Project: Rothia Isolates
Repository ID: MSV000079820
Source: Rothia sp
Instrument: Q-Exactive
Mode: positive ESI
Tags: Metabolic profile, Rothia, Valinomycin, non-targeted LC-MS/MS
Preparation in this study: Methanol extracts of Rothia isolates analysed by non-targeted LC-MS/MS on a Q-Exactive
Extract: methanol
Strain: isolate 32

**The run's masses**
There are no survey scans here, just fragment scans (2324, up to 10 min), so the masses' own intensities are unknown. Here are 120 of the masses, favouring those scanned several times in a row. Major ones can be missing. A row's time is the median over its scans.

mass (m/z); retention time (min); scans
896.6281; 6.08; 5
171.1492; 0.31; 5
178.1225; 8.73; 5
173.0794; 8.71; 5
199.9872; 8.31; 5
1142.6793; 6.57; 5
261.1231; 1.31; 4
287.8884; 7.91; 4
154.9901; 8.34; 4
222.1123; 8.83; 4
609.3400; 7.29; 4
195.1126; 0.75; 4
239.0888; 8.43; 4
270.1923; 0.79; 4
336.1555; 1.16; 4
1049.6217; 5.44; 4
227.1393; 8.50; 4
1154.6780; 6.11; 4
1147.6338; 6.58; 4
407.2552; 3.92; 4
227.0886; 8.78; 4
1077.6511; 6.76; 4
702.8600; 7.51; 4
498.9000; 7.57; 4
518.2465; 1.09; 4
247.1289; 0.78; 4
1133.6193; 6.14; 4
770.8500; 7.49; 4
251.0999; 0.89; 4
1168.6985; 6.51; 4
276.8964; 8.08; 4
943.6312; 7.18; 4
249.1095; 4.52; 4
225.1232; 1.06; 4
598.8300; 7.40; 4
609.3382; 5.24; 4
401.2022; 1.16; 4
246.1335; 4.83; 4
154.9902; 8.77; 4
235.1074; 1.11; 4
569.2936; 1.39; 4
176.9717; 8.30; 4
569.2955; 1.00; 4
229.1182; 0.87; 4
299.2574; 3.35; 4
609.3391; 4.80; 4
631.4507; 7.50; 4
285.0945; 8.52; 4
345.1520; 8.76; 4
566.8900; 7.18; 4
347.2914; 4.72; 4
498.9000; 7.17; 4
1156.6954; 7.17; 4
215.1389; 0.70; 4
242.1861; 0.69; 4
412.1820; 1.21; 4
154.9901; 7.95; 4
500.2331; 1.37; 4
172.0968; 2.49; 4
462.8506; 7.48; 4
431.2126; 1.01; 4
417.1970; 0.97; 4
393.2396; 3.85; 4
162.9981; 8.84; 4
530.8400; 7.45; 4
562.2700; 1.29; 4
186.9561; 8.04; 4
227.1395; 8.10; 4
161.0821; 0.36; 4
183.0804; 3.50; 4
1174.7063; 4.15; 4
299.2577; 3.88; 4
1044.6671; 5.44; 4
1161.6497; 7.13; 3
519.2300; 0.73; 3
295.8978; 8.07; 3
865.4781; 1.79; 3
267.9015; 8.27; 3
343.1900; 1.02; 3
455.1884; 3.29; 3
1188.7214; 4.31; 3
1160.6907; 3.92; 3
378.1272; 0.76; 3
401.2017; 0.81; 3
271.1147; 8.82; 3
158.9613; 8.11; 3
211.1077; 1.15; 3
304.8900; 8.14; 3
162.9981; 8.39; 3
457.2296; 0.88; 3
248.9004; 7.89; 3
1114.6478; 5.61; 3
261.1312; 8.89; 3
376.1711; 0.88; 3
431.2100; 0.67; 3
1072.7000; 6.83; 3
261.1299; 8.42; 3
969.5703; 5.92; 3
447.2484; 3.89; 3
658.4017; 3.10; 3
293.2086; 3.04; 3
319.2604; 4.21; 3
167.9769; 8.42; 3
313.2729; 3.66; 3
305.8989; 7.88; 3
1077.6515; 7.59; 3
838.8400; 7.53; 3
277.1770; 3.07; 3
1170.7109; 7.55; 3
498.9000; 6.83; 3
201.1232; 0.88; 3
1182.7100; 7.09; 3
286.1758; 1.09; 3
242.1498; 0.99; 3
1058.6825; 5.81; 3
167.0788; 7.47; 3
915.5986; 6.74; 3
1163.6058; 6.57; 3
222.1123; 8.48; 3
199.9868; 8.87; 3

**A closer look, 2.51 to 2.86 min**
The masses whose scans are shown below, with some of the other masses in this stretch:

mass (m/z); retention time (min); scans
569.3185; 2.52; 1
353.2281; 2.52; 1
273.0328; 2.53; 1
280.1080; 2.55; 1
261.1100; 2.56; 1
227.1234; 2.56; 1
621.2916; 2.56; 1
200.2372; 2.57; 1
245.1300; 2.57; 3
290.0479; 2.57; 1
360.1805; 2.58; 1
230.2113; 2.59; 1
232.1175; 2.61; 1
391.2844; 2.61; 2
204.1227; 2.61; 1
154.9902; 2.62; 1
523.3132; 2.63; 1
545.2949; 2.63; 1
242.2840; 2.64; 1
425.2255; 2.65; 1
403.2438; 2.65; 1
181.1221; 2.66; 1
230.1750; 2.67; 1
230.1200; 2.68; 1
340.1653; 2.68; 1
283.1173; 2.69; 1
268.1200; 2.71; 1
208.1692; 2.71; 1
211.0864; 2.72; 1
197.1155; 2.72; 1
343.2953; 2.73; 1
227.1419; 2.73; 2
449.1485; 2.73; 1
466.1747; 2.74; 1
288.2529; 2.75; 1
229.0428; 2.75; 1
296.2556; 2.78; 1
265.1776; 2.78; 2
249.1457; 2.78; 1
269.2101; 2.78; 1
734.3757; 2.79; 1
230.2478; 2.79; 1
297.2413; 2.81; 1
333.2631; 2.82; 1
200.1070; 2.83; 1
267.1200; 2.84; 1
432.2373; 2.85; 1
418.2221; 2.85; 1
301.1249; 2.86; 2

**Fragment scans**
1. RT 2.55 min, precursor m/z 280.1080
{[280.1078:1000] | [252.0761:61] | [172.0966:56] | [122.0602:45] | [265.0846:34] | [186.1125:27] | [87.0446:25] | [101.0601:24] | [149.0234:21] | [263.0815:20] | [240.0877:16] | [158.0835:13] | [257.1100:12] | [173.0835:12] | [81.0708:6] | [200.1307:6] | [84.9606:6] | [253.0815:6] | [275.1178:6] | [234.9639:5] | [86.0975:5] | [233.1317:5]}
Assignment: Composition C16H14N3O2+; not identified further. Confidence 0.94.
Peak assignments:
81.0708: C6H9+ (C10H5N3O2 lost)
87.0446: C4H7O2+ (C12H7N3 lost)
122.0602: C7H8NO+ (C9H6N2O lost)
158.0835: C10H10N2+•
173.0835: C11H11NO+•
252.0761: C14H10N3O2+ (C2H4 lost)
263.0815: C16H11N2O2+ (NH3 lost)
265.0846: C15H11N3O2+•
280.1078: C16H14N3O2+ (precursor)

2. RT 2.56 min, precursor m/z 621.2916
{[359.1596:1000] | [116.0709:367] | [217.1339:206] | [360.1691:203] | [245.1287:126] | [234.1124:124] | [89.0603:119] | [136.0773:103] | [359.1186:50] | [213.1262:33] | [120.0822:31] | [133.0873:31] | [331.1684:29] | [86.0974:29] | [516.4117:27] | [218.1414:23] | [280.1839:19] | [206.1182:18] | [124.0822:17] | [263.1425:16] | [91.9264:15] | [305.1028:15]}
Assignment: Likely formula C33H40N4O8 ([M+H]+, ion C33H41N4O8+). Confidence 0.91. Likely class: Carboxylic acids and derivatives.
Peak assignments:
116.0709: C5H10NO2+
217.1339: C13H17N2O+
234.1124: C13H16NO3+
245.1287: C14H17N2O2+
359.1186: C13H19N4O8+
359.1596: C19H23N2O5+
360.1691: C19H24N2O5+•

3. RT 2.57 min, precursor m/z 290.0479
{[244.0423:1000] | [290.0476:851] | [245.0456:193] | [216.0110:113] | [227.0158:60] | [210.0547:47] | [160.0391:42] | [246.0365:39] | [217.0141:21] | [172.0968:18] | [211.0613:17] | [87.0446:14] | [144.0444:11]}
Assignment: Likely formula C14H11NO4S ([M+H]+, ion C14H12NO4S+). Confidence 0.96. Likely class: Naphthalenes.
Peak assignments:
160.0391: C9H6NO2+ (C5H6O2S lost)
210.0547: C13H8NO2+ (CH4O2S lost)
216.0110: C11H6NO2S+ (C3H6O2 lost)
227.0158: C13H7O2S+ (CH5NO2 lost)
244.0423: C13H10NO2S+ (CH2O2 lost)
290.0476: C14H12NO4S+ (precursor)
Candidates for C14H11NO4S [M+H]+, with the chance of each:
O=C1C2=C(SCCC(C(=O)O)N2)C(=O)c2ccccc21 (in silico) 0.20
something else 0.80

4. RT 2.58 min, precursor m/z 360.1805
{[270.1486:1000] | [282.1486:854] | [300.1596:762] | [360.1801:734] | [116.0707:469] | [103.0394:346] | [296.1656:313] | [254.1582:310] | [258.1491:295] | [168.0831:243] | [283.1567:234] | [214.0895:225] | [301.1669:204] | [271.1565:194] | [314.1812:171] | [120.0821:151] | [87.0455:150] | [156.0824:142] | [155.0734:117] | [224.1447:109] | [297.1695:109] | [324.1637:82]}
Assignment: Likely formula C20H25NO5 ([M+H]+, ion C20H26NO5+). Confidence 0.95.
Peak assignments:
103.0394: C4H7O3+
116.0707: C5H10NO2+
155.0734: C11H9N+•
258.1491: C16H20NO2+ (C4H6O3 lost)
270.1486: C17H20NO2+ (C3H6O3 lost)
271.1565: C17H21NO2+•
282.1486: C18H20NO2+ (C2H6O3 lost)
283.1567: C18H21NO2+•
296.1656: C19H22NO2+ (CH2O2 + H2O lost)
300.1596: C18H22NO3+ (C2H4O2 lost)
301.1669: C18H23NO3+•
360.1801: C20H26NO5+ (precursor)

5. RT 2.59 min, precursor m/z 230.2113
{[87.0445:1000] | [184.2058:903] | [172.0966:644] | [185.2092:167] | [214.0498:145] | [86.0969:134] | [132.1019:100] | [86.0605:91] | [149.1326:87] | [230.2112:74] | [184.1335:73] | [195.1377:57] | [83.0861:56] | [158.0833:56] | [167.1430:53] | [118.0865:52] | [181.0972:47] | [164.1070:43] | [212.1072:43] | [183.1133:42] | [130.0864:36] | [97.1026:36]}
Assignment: Likely formula C13H27NO2 ([M+H]+, ion C13H28NO2+). Confidence 0.88. Likely class: Carboxylic acids and derivatives.
Peak assignments:
83.0861: C6H11+ (C7H17NO2 lost)
86.0605: C4H8NO+ (C9H20O lost)
86.0969: C5H12N+ (C8H16O2 lost)
87.0445: C4H7O2+ (C9H21N lost)
118.0865: C5H12NO2+ (C8H16 lost)
132.1019: C6H14NO2+ (C7H14 lost)
149.1326: C11H17+
167.1430: C11H19O+
184.2058: C12H26N+ (CH2O2 lost)
230.2112: C13H28NO2+ (precursor)

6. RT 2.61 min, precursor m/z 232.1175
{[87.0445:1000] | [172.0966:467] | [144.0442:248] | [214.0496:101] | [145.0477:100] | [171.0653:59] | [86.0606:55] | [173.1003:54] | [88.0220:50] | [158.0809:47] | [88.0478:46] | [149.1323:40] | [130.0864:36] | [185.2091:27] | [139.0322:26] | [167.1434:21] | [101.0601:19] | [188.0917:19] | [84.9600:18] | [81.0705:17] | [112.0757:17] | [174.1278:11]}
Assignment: Likely formula C10H17NO5 ([M+H]+, ion C10H18NO5+). Confidence 0.95. Likely class: Carboxylic acids and derivatives.
Peak assignments:
86.0606: C4H8NO+ (C6H10O4 lost)
87.0445: C4H7O2+ (C6H11NO3 lost)
144.0442: C9H6NO+
158.0809: C7H12NO3+ (C3H6O2 lost)
171.0653: C8H11O4+ (C2H7NO lost)
172.0966: C8H14NO3+ (C2H4O2 lost)
Candidates for C10H17NO5 [M+H]+, with the chance of each:
2-[acetyl(2-acetyloxyethyl)amino]ethyl acetate, CC(=O)OCCN(CCOC(C)=O)C(C)=O 0.31
something else 0.69

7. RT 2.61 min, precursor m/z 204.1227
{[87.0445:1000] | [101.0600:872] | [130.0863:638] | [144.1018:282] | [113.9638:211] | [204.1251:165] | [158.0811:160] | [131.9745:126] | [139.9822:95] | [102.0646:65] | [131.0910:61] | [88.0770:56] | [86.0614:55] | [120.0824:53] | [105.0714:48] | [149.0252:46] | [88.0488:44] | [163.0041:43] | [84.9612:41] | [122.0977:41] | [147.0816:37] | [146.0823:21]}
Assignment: Composition C9H18NO4+; not identified further. Confidence 0.99. Likely class: Carboxylic acids and derivatives.
Peak assignments:
87.0445: C4H7O2+ (C5H11NO2 lost)
101.0600: C5H9O2+ (C4H9NO2 lost)
130.0863: C6H12NO2+ (C3H6O2 lost)
144.1018: C7H14NO2+ (C2H4O2 lost)
158.0811: C7H12NO3+ (C2H6O lost)
204.1251: C9H18NO4+ (precursor)

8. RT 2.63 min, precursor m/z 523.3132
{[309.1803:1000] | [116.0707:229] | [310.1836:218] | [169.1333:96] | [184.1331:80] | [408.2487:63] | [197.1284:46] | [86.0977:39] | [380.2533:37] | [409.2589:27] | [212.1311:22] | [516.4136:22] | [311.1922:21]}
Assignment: Likely formula C26H42N4O7 ([M+H]+, ion C26H43N4O7+). Confidence 0.92.
Peak assignments:
116.0707: C5H10NO2+
169.1333: C9H17N2O+
184.1331: C10H18NO2+
197.1284: C10H17N2O2+
309.1803: C16H25N2O4+
408.2487: C21H34N3O5+ (C5H9NO2 lost)

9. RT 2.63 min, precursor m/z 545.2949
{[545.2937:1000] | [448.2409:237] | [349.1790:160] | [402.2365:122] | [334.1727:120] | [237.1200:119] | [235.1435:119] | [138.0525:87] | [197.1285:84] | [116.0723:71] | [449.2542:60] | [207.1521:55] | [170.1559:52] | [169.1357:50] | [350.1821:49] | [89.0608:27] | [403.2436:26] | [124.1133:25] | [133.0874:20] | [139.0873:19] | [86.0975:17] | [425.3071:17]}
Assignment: Comes out with scan 8, and the two masses fit one molecule, C26H42N4O7, as [M+H]+ there and [M+Na]+ here. So this ion is probably C26H42N4NaO7+.
Peak assignments:
138.0525: C5H9NNaO2+
139.0873: C7H11N2O+
197.1285: C10H17N2O2+
235.1435: C13H19N2O2+
334.1727: C15H25N3NaO4+
349.1790: C23H25O3+
402.2365: C20H33N3NaO4+ (C6H9NO3 lost)
403.2436: C19H35N2O7+ (C7H7N2Na lost)
448.2409: C21H35N3NaO6+ (C5H7NO lost)
545.2937: C26H42N4NaO7+ (precursor)

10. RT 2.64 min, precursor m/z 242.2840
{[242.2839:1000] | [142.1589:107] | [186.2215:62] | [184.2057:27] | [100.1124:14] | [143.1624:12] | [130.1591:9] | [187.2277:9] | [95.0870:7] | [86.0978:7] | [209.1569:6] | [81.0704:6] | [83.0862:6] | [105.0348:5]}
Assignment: [M]+ of C16H36N: Tetrabutylammonium, CCCC[N+](CCCC)(CCCC)CCCC. Confidence 0.95. Likely class: Organonitrogen compounds.
Peak assignments:
83.0862: C6H11+
100.1124: C6H14N+ (C10H22 lost)
130.1591: C8H20N+ (C8H16 lost)
142.1589: C9H20N+ (C7H16 lost)
184.2057: C12H26N+ (C4H10 lost)
186.2215: C12H28N+ (C4H8 lost)
242.2839: C16H36N+ (precursor)
Candidates for C16H36N [M]+, with the chance of each:
Tetrabutylammonium, CCCC[N+](CCCC)(CCCC)CCCC 0.95
something else 0.05

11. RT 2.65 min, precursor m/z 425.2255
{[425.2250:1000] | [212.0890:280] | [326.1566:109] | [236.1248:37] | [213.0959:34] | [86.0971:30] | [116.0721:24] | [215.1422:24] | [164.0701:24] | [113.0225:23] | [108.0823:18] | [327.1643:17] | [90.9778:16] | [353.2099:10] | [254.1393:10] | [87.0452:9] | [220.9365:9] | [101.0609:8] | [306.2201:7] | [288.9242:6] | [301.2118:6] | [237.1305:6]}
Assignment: Best ion formula, uncertain: C19H34N2NaO7+. Confidence 0.51.
Peak assignments:
86.0971: C5H12N+
113.0225: C5H5O3+
164.0701: C9H10NO2+
212.0890: C8H15NNaO4+
213.0959: C7H17O7+
215.1422: C15H19O+
236.1248: C11H19NNaO3+ (C8H15NO4 lost)
326.1566: C14H25NNaO6+ (C5H9NO lost)
425.2250: C19H34N2NaO7+ (precursor)

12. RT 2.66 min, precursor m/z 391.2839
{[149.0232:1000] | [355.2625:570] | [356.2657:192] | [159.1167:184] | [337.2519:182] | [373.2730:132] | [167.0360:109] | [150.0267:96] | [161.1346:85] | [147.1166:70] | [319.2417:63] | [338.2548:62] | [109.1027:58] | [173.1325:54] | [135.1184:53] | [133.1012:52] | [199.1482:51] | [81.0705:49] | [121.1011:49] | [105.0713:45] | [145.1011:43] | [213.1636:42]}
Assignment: Composition C24H39O4+; not identified further. Confidence 1.00. Likely class: Steroids and steroid derivatives.
Peak assignments:
81.0705: C6H9+
121.1011: C9H13+
133.1012: C10H13+
145.1011: C11H13+
147.1166: C11H15+
149.0232: C8H5O3+
159.1167: C12H15+
173.1325: C13H17+
199.1482: C15H19+ (C9H20O4 lost)
213.1636: C16H21+ (C8H18O4 lost)
319.2417: C24H31+
337.2519: C24H33O+ (3 H2O lost)
355.2625: C24H35O2+ (2 H2O lost)
373.2730: C24H37O3+ (H2O lost)

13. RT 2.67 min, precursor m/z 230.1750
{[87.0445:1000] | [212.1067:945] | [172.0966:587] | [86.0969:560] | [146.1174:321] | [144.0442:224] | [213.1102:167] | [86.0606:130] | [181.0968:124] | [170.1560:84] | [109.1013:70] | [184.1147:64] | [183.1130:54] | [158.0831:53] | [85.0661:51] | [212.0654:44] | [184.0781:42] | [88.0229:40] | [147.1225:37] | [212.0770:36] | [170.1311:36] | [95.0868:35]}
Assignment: Likely formula C12H23NO3 ([M+H]+, ion C12H24NO3+). Confidence 0.80.
Peak assignments:
86.0606: C4H8NO+ (C8H16O2 lost)
86.0969: C5H12N+ (C7H12O3 lost)
87.0445: C4H7O2+ (C8H17NO lost)
109.1013: C8H13+ (C4H11NO3 lost)
146.1174: C7H16NO2+ (C5H8O lost)
172.0966: C8H14NO3+ (C4H10 lost)

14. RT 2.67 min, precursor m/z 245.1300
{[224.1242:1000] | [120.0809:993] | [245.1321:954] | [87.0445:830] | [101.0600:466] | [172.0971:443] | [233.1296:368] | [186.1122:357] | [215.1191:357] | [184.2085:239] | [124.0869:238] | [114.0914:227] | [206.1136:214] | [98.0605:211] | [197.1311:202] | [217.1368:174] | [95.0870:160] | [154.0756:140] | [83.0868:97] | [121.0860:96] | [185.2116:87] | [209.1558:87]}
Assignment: Neutral losses: CH2O to 215.1191. Small ions: 120.0809 C8H10N+, 114.0914 C6H12NO+, 101.0600 C5H9O2+, 98.0605 C5H8NO+, 87.0445 C4H7O2+.

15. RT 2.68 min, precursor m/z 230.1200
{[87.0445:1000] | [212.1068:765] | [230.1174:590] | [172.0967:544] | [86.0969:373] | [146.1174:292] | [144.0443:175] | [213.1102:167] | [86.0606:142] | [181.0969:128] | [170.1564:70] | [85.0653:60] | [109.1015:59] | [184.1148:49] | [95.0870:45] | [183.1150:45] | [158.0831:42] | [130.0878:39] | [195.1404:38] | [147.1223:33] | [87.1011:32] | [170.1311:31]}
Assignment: Small ions: 146.1174 C7H16NO2+, 109.1015 C8H13+, 87.0445 C4H7O2+, 86.0969 C5H12N+, 86.0606 C4H8NO+, 85.0653 C5H9O+.

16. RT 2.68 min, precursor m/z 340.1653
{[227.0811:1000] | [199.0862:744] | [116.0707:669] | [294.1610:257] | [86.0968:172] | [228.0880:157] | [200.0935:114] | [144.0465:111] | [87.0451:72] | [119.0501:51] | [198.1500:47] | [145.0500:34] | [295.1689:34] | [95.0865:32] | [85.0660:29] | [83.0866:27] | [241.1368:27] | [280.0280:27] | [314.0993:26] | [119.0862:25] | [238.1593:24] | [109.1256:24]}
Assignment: Likely formula C19H21N3O3 ([M+H]+, ion C19H22N3O3+). Confidence 0.83.
Peak assignments:
86.0968: C5H12N+
116.0707: C5H10NO2+
119.0501: C8H7O+
199.0862: C12H11N2O+ (C7H11NO2 lost)
200.0935: C12H12N2O+•
227.0811: C13H11N2O2+ (C6H11NO lost)
294.1610: C18H20N3O+ (CH2O2 lost)

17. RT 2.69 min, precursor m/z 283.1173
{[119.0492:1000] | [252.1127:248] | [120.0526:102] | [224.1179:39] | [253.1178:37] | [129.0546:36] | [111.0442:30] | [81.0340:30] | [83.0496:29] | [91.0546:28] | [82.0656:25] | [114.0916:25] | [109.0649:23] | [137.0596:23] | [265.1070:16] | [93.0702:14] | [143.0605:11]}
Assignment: Formula candidates: C14H19O6+, score 0.85. Top candidate: [M+H]+ of C14H18O6.

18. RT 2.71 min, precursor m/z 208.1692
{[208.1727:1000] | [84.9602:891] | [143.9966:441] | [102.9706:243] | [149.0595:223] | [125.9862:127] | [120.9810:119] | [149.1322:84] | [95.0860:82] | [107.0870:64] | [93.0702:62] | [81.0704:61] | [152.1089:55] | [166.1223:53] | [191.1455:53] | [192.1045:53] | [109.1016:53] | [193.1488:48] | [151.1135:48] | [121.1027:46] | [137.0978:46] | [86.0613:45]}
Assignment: Small ions: 166.1223 C10H16NO+, 149.1322 C11H17+, 109.1016 C8H13+, 95.0860 C7H11+, 93.0702 C7H9+, 81.0704 C6H9+.

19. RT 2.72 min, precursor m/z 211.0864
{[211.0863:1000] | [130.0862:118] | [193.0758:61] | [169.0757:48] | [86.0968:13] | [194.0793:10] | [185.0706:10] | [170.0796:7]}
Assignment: Composition C13H11N2O+; not identified further.

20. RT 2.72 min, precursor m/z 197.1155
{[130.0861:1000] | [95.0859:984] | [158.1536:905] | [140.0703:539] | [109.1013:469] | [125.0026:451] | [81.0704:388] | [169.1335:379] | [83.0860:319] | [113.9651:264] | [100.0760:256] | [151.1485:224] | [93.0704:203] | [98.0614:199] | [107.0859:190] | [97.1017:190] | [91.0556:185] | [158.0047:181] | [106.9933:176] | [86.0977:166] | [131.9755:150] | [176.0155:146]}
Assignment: Small ions: 140.0703 C7H10NO2+, 130.0861 C6H12NO2+, 109.1013 C8H13+, 97.1017 C7H13+, 83.0860 C6H11+.

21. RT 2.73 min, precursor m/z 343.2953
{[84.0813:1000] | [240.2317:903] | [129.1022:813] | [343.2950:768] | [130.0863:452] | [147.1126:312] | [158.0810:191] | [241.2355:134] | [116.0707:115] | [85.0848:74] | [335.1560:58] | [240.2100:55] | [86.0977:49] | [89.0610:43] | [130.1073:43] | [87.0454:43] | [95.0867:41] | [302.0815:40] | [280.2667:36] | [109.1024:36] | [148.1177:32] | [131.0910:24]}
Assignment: Level 3: related to the [M+H]+ ion of Lys-C17:0, CCCCCCCCCCCCCCCCC(=O)NC(CCCCN)C(=O)O, with -C4H8 (-56.0626 Da). Formula C19H38N2O3, [M+H]+. Probably C4H8 fewer (shorter chain); the site is not known. The formula is firmer than the structure.
Peak assignments:
84.0813: C5H10N+
129.1022: C6H13N2O+
130.0863: C6H12NO2+
147.1126: C6H15N2O2+ (C13H24O lost)
158.0810: C7H12NO3+ (C12H27N lost)
240.2317: C15H30NO+ (C4H9NO2 lost)
343.2950: C19H39N2O3+ (precursor)

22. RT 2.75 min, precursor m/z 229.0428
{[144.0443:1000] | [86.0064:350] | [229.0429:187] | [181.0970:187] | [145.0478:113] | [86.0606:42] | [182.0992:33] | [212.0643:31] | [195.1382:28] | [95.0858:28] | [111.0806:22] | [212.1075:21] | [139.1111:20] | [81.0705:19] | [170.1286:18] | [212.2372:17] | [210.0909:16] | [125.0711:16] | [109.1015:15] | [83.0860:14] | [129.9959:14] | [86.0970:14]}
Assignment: [M+H]+ of C12H8N2OS; best candidate, uncertain: Indothiazinone, O=C(c1nccs1)c1c[nH]c2ccccc12. This spectrum alone may not be enough to confirm it. Confidence 0.56.
Peak assignments:
86.0064: C3H4NS+ (C9H5NO lost)
144.0443: C9H6NO+ (C3H3NS lost)
229.0429: C12H9N2OS+ (precursor)
Candidates for C12H8N2OS [M+H]+, with the chance of each:
Indothiazinone, O=C(c1nccs1)c1c[nH]c2ccccc12 0.56
something else 0.44

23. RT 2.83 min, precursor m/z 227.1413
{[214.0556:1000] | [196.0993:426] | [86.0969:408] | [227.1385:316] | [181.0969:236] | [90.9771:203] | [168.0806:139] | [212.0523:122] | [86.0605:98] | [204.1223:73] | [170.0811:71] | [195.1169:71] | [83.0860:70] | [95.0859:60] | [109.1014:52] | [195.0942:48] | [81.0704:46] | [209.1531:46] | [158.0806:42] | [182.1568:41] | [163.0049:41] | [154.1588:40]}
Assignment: Neutral losses: CH5N to 196.0993. Small ions: 109.1014 C8H13+, 95.0859 C7H11+, 86.0969 C5H12N+, 86.0605 C4H8NO+, 83.0860 C6H11+.

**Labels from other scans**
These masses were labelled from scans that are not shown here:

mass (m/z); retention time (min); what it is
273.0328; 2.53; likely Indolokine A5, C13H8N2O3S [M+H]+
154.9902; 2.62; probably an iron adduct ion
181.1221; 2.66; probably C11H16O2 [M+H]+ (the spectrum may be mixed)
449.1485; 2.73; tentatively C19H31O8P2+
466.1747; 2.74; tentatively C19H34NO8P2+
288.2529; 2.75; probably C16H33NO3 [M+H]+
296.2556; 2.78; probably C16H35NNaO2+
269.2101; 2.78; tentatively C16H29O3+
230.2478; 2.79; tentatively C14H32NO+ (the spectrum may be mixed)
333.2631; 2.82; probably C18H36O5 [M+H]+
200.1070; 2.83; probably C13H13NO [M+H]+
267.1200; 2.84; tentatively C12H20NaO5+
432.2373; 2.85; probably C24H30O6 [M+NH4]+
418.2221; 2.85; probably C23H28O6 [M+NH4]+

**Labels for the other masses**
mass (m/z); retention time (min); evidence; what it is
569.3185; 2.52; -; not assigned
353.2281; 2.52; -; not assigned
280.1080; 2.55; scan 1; C16H14N3O2+
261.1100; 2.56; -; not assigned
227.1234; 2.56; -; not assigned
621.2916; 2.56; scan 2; probably C33H40N4O8 [M+H]+
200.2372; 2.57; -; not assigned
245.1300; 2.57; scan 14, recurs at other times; not assigned (perhaps background, or a peak's tail)
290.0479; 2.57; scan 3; probably C14H11NO4S [M+H]+
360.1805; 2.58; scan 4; probably C20H25NO5 [M+H]+
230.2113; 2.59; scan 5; probably C13H27NO2 [M+H]+
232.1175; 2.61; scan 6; probably C10H17NO5 [M+H]+
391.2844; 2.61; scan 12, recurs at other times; C24H39O4+ (perhaps background, or a peak's tail)
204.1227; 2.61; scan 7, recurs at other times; C9H18NO4+ (perhaps background, or a peak's tail)
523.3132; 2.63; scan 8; probably C26H42N4O7 [M+H]+
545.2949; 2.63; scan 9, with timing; probably [M+Na]+ of the molecule that gives 523.3132 (C26H42N4O7)
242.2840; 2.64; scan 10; Tetrabutylammonium, C16H36N [M]+, usually a lab contaminant
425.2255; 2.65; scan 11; tentatively C19H34N2NaO7+
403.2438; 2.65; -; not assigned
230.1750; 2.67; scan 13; probably C12H23NO3 [M+H]+
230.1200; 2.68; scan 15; not assigned
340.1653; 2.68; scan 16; probably C19H21N3O3 [M+H]+
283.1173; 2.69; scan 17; not assigned
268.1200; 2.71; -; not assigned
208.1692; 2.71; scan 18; not assigned
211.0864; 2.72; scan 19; probably C13H11N2O+
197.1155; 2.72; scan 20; not assigned
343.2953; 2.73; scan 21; probably C19H38N2O3 [M+H]+
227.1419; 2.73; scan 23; not assigned
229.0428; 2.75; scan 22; tentatively Indothiazinone, C12H8N2OS [M+H]+
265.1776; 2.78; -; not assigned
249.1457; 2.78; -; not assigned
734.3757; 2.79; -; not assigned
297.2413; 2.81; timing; probably [M+H-2H2O]+ of the molecule that gives 333.2631 (C18H36O5)
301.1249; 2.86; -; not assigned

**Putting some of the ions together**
- At 2.63 min, 2 masses probably come from one molecule, C26H42N4O7: 523.3132 [M+H]+ and 545.2949 [M+Na]+.
- At 2.82 min, 2 masses probably come from one molecule, C18H36O5: 333.2631 [M+H]+ and 297.2413 [M+H-2H2O]+.